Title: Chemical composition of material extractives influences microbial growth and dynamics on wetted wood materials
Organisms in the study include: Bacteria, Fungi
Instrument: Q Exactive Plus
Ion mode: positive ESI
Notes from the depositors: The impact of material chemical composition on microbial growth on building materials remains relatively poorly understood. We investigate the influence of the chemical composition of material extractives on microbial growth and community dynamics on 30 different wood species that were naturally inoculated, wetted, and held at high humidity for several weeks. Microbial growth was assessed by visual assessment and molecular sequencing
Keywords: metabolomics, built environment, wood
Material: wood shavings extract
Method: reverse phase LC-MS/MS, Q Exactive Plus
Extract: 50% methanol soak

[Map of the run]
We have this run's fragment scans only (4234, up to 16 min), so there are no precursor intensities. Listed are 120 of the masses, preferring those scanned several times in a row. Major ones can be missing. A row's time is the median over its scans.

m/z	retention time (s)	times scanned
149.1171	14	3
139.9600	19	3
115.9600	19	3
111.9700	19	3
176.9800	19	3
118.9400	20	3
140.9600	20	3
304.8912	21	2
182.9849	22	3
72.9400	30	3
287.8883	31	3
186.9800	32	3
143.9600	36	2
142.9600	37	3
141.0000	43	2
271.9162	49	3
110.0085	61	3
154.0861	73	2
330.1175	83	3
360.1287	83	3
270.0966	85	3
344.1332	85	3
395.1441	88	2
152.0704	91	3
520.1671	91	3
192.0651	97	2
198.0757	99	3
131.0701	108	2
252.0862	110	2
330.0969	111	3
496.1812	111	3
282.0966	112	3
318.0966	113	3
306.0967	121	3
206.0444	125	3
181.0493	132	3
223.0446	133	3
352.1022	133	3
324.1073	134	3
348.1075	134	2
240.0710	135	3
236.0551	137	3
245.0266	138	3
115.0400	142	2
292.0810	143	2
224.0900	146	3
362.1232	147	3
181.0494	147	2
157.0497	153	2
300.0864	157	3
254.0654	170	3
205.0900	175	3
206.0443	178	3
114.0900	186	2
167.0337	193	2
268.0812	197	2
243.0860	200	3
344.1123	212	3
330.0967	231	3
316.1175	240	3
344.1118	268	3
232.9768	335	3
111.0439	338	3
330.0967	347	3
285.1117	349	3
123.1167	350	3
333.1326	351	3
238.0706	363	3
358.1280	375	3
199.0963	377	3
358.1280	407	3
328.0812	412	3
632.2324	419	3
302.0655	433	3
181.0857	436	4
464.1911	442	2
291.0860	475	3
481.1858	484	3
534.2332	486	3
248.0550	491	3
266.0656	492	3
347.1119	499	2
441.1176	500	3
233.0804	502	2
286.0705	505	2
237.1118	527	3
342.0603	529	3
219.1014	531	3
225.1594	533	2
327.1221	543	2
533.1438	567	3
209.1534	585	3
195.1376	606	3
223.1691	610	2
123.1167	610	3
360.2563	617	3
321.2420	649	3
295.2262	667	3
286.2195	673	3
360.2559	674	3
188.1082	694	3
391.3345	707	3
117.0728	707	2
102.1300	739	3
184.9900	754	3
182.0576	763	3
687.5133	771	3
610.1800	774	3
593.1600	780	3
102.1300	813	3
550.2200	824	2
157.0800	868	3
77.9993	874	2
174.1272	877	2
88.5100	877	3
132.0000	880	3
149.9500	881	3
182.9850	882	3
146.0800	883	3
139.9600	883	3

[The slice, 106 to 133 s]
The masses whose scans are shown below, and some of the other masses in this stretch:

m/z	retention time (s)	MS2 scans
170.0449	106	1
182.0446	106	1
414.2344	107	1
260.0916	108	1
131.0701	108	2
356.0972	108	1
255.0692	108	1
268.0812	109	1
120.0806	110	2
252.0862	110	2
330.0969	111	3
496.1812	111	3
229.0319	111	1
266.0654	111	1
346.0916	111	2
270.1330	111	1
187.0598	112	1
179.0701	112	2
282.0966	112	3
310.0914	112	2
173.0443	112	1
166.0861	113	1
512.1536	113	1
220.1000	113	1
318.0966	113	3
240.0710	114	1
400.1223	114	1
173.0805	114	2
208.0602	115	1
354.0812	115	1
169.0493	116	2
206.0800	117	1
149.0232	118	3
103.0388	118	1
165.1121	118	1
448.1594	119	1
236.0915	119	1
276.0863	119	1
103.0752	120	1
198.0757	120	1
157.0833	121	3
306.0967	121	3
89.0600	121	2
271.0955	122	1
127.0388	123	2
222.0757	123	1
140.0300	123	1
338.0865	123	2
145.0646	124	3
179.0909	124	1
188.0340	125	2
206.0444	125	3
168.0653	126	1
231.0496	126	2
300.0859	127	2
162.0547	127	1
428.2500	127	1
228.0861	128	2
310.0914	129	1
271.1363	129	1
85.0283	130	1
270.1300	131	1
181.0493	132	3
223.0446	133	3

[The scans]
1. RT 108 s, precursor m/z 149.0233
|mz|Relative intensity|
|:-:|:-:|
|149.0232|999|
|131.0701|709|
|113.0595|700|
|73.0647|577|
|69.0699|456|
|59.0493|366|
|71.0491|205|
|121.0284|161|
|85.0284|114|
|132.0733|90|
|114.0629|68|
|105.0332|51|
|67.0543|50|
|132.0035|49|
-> Tentative composition C8H5O3+. Much of the strong signal is not assigned to this ion.

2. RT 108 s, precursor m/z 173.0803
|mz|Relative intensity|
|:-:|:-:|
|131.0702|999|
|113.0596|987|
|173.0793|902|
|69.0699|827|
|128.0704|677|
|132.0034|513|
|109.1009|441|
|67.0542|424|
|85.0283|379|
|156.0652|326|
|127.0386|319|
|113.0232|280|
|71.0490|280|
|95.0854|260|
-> The ion is C8H13O4+. Possibly formed in the source. Confidence 1.00.
Annotated peaks:
173.0793 = C8H13O4+ precursor
131.0702 = C6H11O3+
127.0386 = C6H7O3+
113.0596 = C6H9O2+
113.0232 = C5H5O3+
95.0854 = C7H11+
85.0283 = C4H5O2+
71.0490 = C4H7O+
69.0699 = C5H9+
67.0542 = C5H7+

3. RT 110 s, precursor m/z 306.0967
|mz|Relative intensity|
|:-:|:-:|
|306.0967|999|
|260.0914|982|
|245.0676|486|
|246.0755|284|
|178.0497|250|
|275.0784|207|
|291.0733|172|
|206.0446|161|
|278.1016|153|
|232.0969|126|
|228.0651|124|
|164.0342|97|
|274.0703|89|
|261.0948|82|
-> The ion is C15H16NO6+. Confidence 1.00.
Annotated peaks:
306.0967 = C15H16NO6+ precursor
291.0733 = C14H13NO6+•
278.1016 = C14H16NO5+
275.0784 = C14H13NO5+•
274.0703 = C14H12NO5+
260.0914 = C14H14NO4+
246.0755 = C13H12NO4+
245.0676 = C13H11NO4+•
232.0969 = C13H14NO3+
228.0651 = C13H10NO3+
206.0446 = C10H8NO4+
178.0497 = C9H8NO3+
164.0342 = C8H6NO3+

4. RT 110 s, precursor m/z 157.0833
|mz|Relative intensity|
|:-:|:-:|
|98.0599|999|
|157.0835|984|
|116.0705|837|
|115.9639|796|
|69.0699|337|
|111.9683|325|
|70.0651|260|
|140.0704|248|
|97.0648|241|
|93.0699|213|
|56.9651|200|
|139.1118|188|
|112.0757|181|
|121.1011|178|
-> Small ions: 116.0705 C5H10NO2+, 112.0757 C6H10NO+.

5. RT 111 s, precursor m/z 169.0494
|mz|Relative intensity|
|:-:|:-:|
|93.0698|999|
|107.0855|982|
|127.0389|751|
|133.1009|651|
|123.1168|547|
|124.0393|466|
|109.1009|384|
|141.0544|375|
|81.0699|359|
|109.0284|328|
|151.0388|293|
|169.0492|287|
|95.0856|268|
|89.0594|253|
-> C8H9O4+; most likely C8H8O4 as [M+H]+. No structure assigned.

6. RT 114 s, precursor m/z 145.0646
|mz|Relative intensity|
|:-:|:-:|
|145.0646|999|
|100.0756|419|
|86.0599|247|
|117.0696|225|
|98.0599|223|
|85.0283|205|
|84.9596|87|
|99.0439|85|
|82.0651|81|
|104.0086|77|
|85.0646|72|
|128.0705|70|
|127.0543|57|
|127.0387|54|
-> The ion is C10H9O+. This ion alone may not settle the call.

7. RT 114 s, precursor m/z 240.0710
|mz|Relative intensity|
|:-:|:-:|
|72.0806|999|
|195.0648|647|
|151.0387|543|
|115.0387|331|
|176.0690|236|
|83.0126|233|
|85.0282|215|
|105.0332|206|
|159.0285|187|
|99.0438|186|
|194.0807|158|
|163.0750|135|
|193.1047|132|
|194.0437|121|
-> The ion is C7H14NO8+. This scan alone may not settle the call. Confidence 0.98.
Annotated peaks:
159.0285 = C6H7O5+
115.0387 = C5H7O3+
99.0438 = C5H7O2+
85.0282 = C4H5O2+
83.0126 = C4H3O2+

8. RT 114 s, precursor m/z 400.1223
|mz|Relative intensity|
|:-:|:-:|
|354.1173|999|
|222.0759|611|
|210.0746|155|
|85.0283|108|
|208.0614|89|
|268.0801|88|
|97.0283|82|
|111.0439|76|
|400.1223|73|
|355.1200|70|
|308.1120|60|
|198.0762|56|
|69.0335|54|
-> Precursor loses CH2O2 to 354.1173. Small ions: 85.0283 C4H5O2+.

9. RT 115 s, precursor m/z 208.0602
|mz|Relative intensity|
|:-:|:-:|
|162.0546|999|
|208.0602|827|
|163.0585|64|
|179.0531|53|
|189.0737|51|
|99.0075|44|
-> The ion is C10H10NO4+. Confidence 0.99.
Annotated peaks:
208.0602 = C10H10NO4+ precursor
162.0546 = C9H8NO2+
99.0075 = C4H3O3+

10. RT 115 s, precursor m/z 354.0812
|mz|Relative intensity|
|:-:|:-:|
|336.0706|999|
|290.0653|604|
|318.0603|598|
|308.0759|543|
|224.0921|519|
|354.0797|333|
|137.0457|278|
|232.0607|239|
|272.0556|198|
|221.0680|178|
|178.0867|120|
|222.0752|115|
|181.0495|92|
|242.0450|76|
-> C15H16NO9+; most likely C15H15NO9 as [M+H]+. No structure assigned. Confidence 0.82.
Annotated peaks:
354.0797 = C15H16NO9+ precursor
336.0706 = C15H14NO8+
318.0603 = C15H12NO7+
308.0759 = C14H14NO7+
290.0653 = C14H12NO6+
272.0556 = C14H10NO5+
242.0450 = C13H8NO4+
232.0607 = C12H10NO4+
224.0921 = C11H14NO4+
222.0752 = C11H12NO4+
221.0680 = C11H11NO4+•
181.0495 = C9H9O4+
178.0867 = C10H12NO2+

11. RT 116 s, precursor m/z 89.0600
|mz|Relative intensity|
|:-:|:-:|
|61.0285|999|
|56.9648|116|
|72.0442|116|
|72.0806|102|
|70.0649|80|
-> The ion is C4H9O2+. Possibly formed in the source. Confidence 0.98.
Annotated peaks:
61.0285 = C2H5O2+

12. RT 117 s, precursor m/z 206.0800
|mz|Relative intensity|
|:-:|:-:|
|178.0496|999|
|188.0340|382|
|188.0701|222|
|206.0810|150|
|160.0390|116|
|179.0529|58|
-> Precursor loses H2O to 188.0701, C2H4 to 178.0496, C2H6O to 160.0390.

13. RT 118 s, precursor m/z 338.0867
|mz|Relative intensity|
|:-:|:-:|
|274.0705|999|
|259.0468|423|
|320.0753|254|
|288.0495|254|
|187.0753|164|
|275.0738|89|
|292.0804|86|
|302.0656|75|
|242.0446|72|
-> C15H16NO8+; most likely C15H15NO8 as [M+H]+. No structure assigned. Confidence 0.94.
Annotated peaks:
320.0753 = C15H14NO7+
302.0656 = C15H12NO6+
292.0804 = C14H14NO6+
288.0495 = C14H10NO6+
274.0705 = C14H12NO5+
259.0468 = C13H9NO5+•
242.0446 = C13H8NO4+
187.0753 = C12H11O2+

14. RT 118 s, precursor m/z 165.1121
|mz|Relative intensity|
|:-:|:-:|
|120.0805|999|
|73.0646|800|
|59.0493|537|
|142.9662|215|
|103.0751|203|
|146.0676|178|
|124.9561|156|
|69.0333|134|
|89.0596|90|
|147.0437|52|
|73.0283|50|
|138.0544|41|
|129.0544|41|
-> Small ions: 120.0805 C8H10N+, 89.0596 C4H9O2+, 59.0493 C3H7O+. Often a marker: 120.0805 (phenylalanine immonium); isomers are possible.

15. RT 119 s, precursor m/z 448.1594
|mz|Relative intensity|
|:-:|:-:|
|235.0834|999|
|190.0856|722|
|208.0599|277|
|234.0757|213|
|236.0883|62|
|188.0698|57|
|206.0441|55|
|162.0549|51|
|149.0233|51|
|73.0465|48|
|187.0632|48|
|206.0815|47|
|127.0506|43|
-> Formula candidates: C22H26NO9+ 0.84. Under C22H26NO9+: fragment formulas: 234.0757 C12H12NO4+, 208.0599 C10H10NO4+, 206.0815 C11H12NO3+, 206.0441 C10H8NO4+, 190.0856 C11H12NO2+, 188.0698 C11H10NO2+, 162.0549 C9H8NO2+, 149.0233 C8H5O3+.

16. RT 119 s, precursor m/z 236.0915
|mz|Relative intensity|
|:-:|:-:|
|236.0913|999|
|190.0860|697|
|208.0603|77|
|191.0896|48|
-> C12H14NO4+; most likely C12H13NO4 as [M+H]+. No structure assigned. Confidence 0.93. Likely class: Carboxylic acids and derivatives.
Annotated peaks:
236.0913 = C12H14NO4+ precursor
208.0603 = C10H10NO4+
190.0860 = C11H12NO2+

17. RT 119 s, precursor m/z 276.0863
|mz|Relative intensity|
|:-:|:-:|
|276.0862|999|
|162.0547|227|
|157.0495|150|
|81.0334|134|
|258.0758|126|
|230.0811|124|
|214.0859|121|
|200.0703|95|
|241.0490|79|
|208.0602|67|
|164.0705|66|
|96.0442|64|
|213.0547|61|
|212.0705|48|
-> C14H14NO5+; most likely C14H13NO5 as [M+H]+. No structure assigned. Confidence 0.98. Likely class: Tetrahydroisoquinolines.
Annotated peaks:
276.0862 = C14H14NO5+ precursor
258.0758 = C14H12NO4+
241.0490 = C14H9O4+
230.0811 = C13H12NO3+
214.0859 = C13H12NO2+
213.0547 = C13H9O3+
212.0705 = C13H10NO2+
208.0602 = C10H10NO4+
200.0703 = C12H10NO2+
164.0705 = C9H10NO2+
162.0547 = C9H8NO2+
157.0495 = C7H9O4+
96.0442 = C5H6NO+
81.0334 = C5H5O+

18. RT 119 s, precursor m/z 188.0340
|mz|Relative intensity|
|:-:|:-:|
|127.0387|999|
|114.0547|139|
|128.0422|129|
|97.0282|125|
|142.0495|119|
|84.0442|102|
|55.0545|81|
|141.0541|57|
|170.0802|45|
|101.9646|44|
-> The ion is C10H6NO3+. This ion alone may not settle the call. Much of the strong signal is not assigned to this ion.

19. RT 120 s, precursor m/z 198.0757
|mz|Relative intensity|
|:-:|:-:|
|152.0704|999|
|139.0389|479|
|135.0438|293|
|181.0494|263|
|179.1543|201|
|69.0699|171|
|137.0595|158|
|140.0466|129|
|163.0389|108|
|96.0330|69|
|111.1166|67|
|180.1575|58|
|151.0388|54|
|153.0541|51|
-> C9H12NO4+; most likely C9H11NO4 as [M+H]+. No structure assigned. Confidence 0.96. Likely class: Carboxylic acids and derivatives.
Chance of each structure for C9H11NO4 [M+H]+:
dopa, NC(Cc1ccc(O)c(O)c1)C(=O)O: 0.42
none of these: 0.58
Annotated peaks:
181.0494 = C9H9O4+
163.0389 = C9H7O3+
153.0541 = C8H9O3+
152.0704 = C8H10NO2+
151.0388 = C8H7O3+
140.0466 = C7H8O3+•
139.0389 = C7H7O3+
137.0595 = C8H9O2+
135.0438 = C8H7O2+
69.0699 = C5H9+

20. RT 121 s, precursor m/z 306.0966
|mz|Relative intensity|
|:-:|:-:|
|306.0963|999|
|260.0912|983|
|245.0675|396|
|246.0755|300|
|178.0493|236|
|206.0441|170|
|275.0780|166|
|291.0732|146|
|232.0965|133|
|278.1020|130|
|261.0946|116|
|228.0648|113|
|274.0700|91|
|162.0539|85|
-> The ion is C15H16NO6+. Confidence 1.00.
Annotated peaks:
306.0963 = C15H16NO6+ precursor
291.0732 = C14H13NO6+•
278.1020 = C14H16NO5+
275.0780 = C14H13NO5+•
274.0700 = C14H12NO5+
260.0912 = C14H14NO4+
246.0755 = C13H12NO4+
245.0675 = C13H11NO4+•
232.0965 = C13H14NO3+
228.0648 = C13H10NO3+
206.0441 = C10H8NO4+
178.0493 = C9H8NO3+
162.0539 = C9H8NO2+

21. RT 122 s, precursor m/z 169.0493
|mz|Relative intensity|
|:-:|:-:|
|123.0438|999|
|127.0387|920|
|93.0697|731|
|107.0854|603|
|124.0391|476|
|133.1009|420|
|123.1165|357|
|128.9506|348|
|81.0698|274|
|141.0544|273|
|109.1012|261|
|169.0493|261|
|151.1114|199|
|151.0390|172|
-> C8H9O4+; most likely C8H8O4 as [M+H]+. No structure assigned. Confidence 0.97.
Annotated peaks:
169.0493 = C8H9O4+ precursor
151.0390 = C8H7O3+
141.0544 = C7H9O3+
127.0387 = C6H7O3+
123.0438 = C7H7O2+
81.0698 = C6H9+

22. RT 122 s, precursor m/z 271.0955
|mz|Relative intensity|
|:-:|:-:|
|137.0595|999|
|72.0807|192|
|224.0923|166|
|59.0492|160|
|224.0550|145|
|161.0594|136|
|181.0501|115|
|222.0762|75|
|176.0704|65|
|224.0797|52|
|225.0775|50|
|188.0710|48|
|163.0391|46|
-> Tentative composition C16H15O4+. Confidence 0.84.
Annotated peaks:
181.0501 = C9H9O4+
163.0391 = C9H7O3+
161.0594 = C10H9O2+
137.0595 = C8H9O2+
59.0492 = C3H7O+

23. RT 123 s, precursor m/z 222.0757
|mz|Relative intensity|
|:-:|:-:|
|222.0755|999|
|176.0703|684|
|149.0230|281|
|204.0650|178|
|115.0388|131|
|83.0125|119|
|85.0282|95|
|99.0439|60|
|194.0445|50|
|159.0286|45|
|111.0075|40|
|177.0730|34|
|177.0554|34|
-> The ion is C11H12NO4+. Confidence 1.00.
Annotated peaks:
222.0755 = C11H12NO4+ precursor
204.0650 = C11H10NO3+
194.0445 = C9H8NO4+
177.0554 = C10H9O3+
176.0703 = C10H10NO2+
149.0230 = C8H5O3+
115.0388 = C5H7O3+
111.0075 = C5H3O3+
99.0439 = C5H7O2+
85.0282 = C4H5O2+
83.0125 = C4H3O2+

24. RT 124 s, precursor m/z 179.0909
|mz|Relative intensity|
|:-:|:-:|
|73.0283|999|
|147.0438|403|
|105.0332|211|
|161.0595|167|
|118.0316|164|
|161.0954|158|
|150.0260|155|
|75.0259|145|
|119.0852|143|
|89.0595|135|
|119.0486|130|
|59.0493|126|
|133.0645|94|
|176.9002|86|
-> Tentative composition C7H15O5+.

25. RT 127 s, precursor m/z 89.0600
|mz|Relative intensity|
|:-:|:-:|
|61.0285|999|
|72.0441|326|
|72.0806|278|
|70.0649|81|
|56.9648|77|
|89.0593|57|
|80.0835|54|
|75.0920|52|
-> The ion is C4H9O2+. Possibly formed in the source. Confidence 0.98.
Annotated peaks:
89.0593 = C4H9O2+ precursor
61.0285 = C2H5O2+

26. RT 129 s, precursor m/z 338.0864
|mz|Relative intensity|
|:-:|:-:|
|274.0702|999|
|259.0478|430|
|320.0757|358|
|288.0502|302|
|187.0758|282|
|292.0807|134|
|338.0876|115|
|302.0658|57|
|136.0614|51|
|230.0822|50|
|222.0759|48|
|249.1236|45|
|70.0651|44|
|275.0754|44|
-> C15H16NO8+; most likely C15H15NO8 as [M+H]+. No structure assigned. Confidence 0.93.
Annotated peaks:
338.0876 = C15H16NO8+ precursor
320.0757 = C15H14NO7+
302.0658 = C15H12NO6+
292.0807 = C14H14NO6+
288.0502 = C14H10NO6+
274.0702 = C14H12NO5+
259.0478 = C13H9NO5+•
222.0759 = C11H12NO4+
187.0758 = C12H11O2+
70.0651 = C4H8N+

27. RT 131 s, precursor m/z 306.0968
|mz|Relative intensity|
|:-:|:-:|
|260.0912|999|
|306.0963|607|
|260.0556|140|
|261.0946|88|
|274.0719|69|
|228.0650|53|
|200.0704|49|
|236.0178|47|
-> The ion is C15H16NO6+. Confidence 0.97.
Annotated peaks:
306.0963 = C15H16NO6+ precursor
274.0719 = C14H12NO5+
260.0912 = C14H14NO4+
260.0556 = C13H10NO5+
236.0178 = C10H6NO6+
228.0650 = C13H10NO3+
200.0704 = C12H10NO2+

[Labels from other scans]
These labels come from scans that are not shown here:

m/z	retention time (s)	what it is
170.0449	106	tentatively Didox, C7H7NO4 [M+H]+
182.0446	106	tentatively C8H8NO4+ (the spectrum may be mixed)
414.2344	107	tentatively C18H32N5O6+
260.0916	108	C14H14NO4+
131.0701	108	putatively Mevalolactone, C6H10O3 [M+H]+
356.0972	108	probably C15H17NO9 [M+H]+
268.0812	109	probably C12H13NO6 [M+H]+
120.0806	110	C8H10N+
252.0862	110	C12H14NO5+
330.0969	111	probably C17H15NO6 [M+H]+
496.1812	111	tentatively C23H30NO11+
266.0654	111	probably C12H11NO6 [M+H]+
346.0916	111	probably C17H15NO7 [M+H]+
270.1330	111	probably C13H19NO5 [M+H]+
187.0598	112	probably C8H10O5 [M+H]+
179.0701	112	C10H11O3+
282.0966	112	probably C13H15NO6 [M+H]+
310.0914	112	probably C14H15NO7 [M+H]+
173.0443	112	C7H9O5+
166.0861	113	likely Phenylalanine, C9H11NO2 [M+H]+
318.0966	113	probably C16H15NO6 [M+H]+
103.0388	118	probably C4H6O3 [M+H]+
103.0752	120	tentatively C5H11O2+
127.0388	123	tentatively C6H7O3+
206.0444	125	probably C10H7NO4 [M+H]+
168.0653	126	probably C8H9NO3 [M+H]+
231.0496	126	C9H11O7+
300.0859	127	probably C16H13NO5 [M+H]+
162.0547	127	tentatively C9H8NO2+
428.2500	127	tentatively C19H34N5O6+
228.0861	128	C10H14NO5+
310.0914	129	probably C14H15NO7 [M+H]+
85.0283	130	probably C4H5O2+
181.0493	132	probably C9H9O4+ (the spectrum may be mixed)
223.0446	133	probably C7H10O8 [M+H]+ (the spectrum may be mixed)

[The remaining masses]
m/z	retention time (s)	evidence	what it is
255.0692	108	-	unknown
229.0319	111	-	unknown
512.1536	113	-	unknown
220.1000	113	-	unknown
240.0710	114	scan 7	probably C7H14NO8+
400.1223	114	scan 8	unknown
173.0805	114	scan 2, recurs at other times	C8H13O4+ (perhaps background, or a peak's tail)
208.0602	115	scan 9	C10H10NO4+
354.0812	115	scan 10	probably C15H15NO9 [M+H]+
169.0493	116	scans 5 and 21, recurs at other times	probably C8H8O4 [M+H]+ (perhaps background, or a peak's tail)
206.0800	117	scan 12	unknown
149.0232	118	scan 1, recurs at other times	tentatively C8H5O3+ (the spectrum may be mixed) (perhaps background, or a peak's tail)
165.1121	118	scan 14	unknown
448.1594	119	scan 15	unknown
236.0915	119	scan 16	probably C12H13NO4 [M+H]+
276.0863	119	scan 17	probably C14H13NO5 [M+H]+
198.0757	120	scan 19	probably C9H11NO4 [M+H]+
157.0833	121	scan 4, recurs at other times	unknown (perhaps background, or a peak's tail)
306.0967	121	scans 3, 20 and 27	C15H16NO6+
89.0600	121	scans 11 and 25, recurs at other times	C4H9O2+ (perhaps background, or a peak's tail)
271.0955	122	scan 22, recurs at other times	tentatively C16H15O4+ (perhaps background, or a peak's tail)
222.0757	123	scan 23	C11H12NO4+
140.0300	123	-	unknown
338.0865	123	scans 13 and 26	probably C15H15NO8 [M+H]+
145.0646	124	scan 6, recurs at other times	probably C10H9O+ (perhaps background, or a peak's tail)
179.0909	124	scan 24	tentatively C7H15O5+
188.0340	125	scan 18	probably C10H6NO3+ (the spectrum may be mixed)
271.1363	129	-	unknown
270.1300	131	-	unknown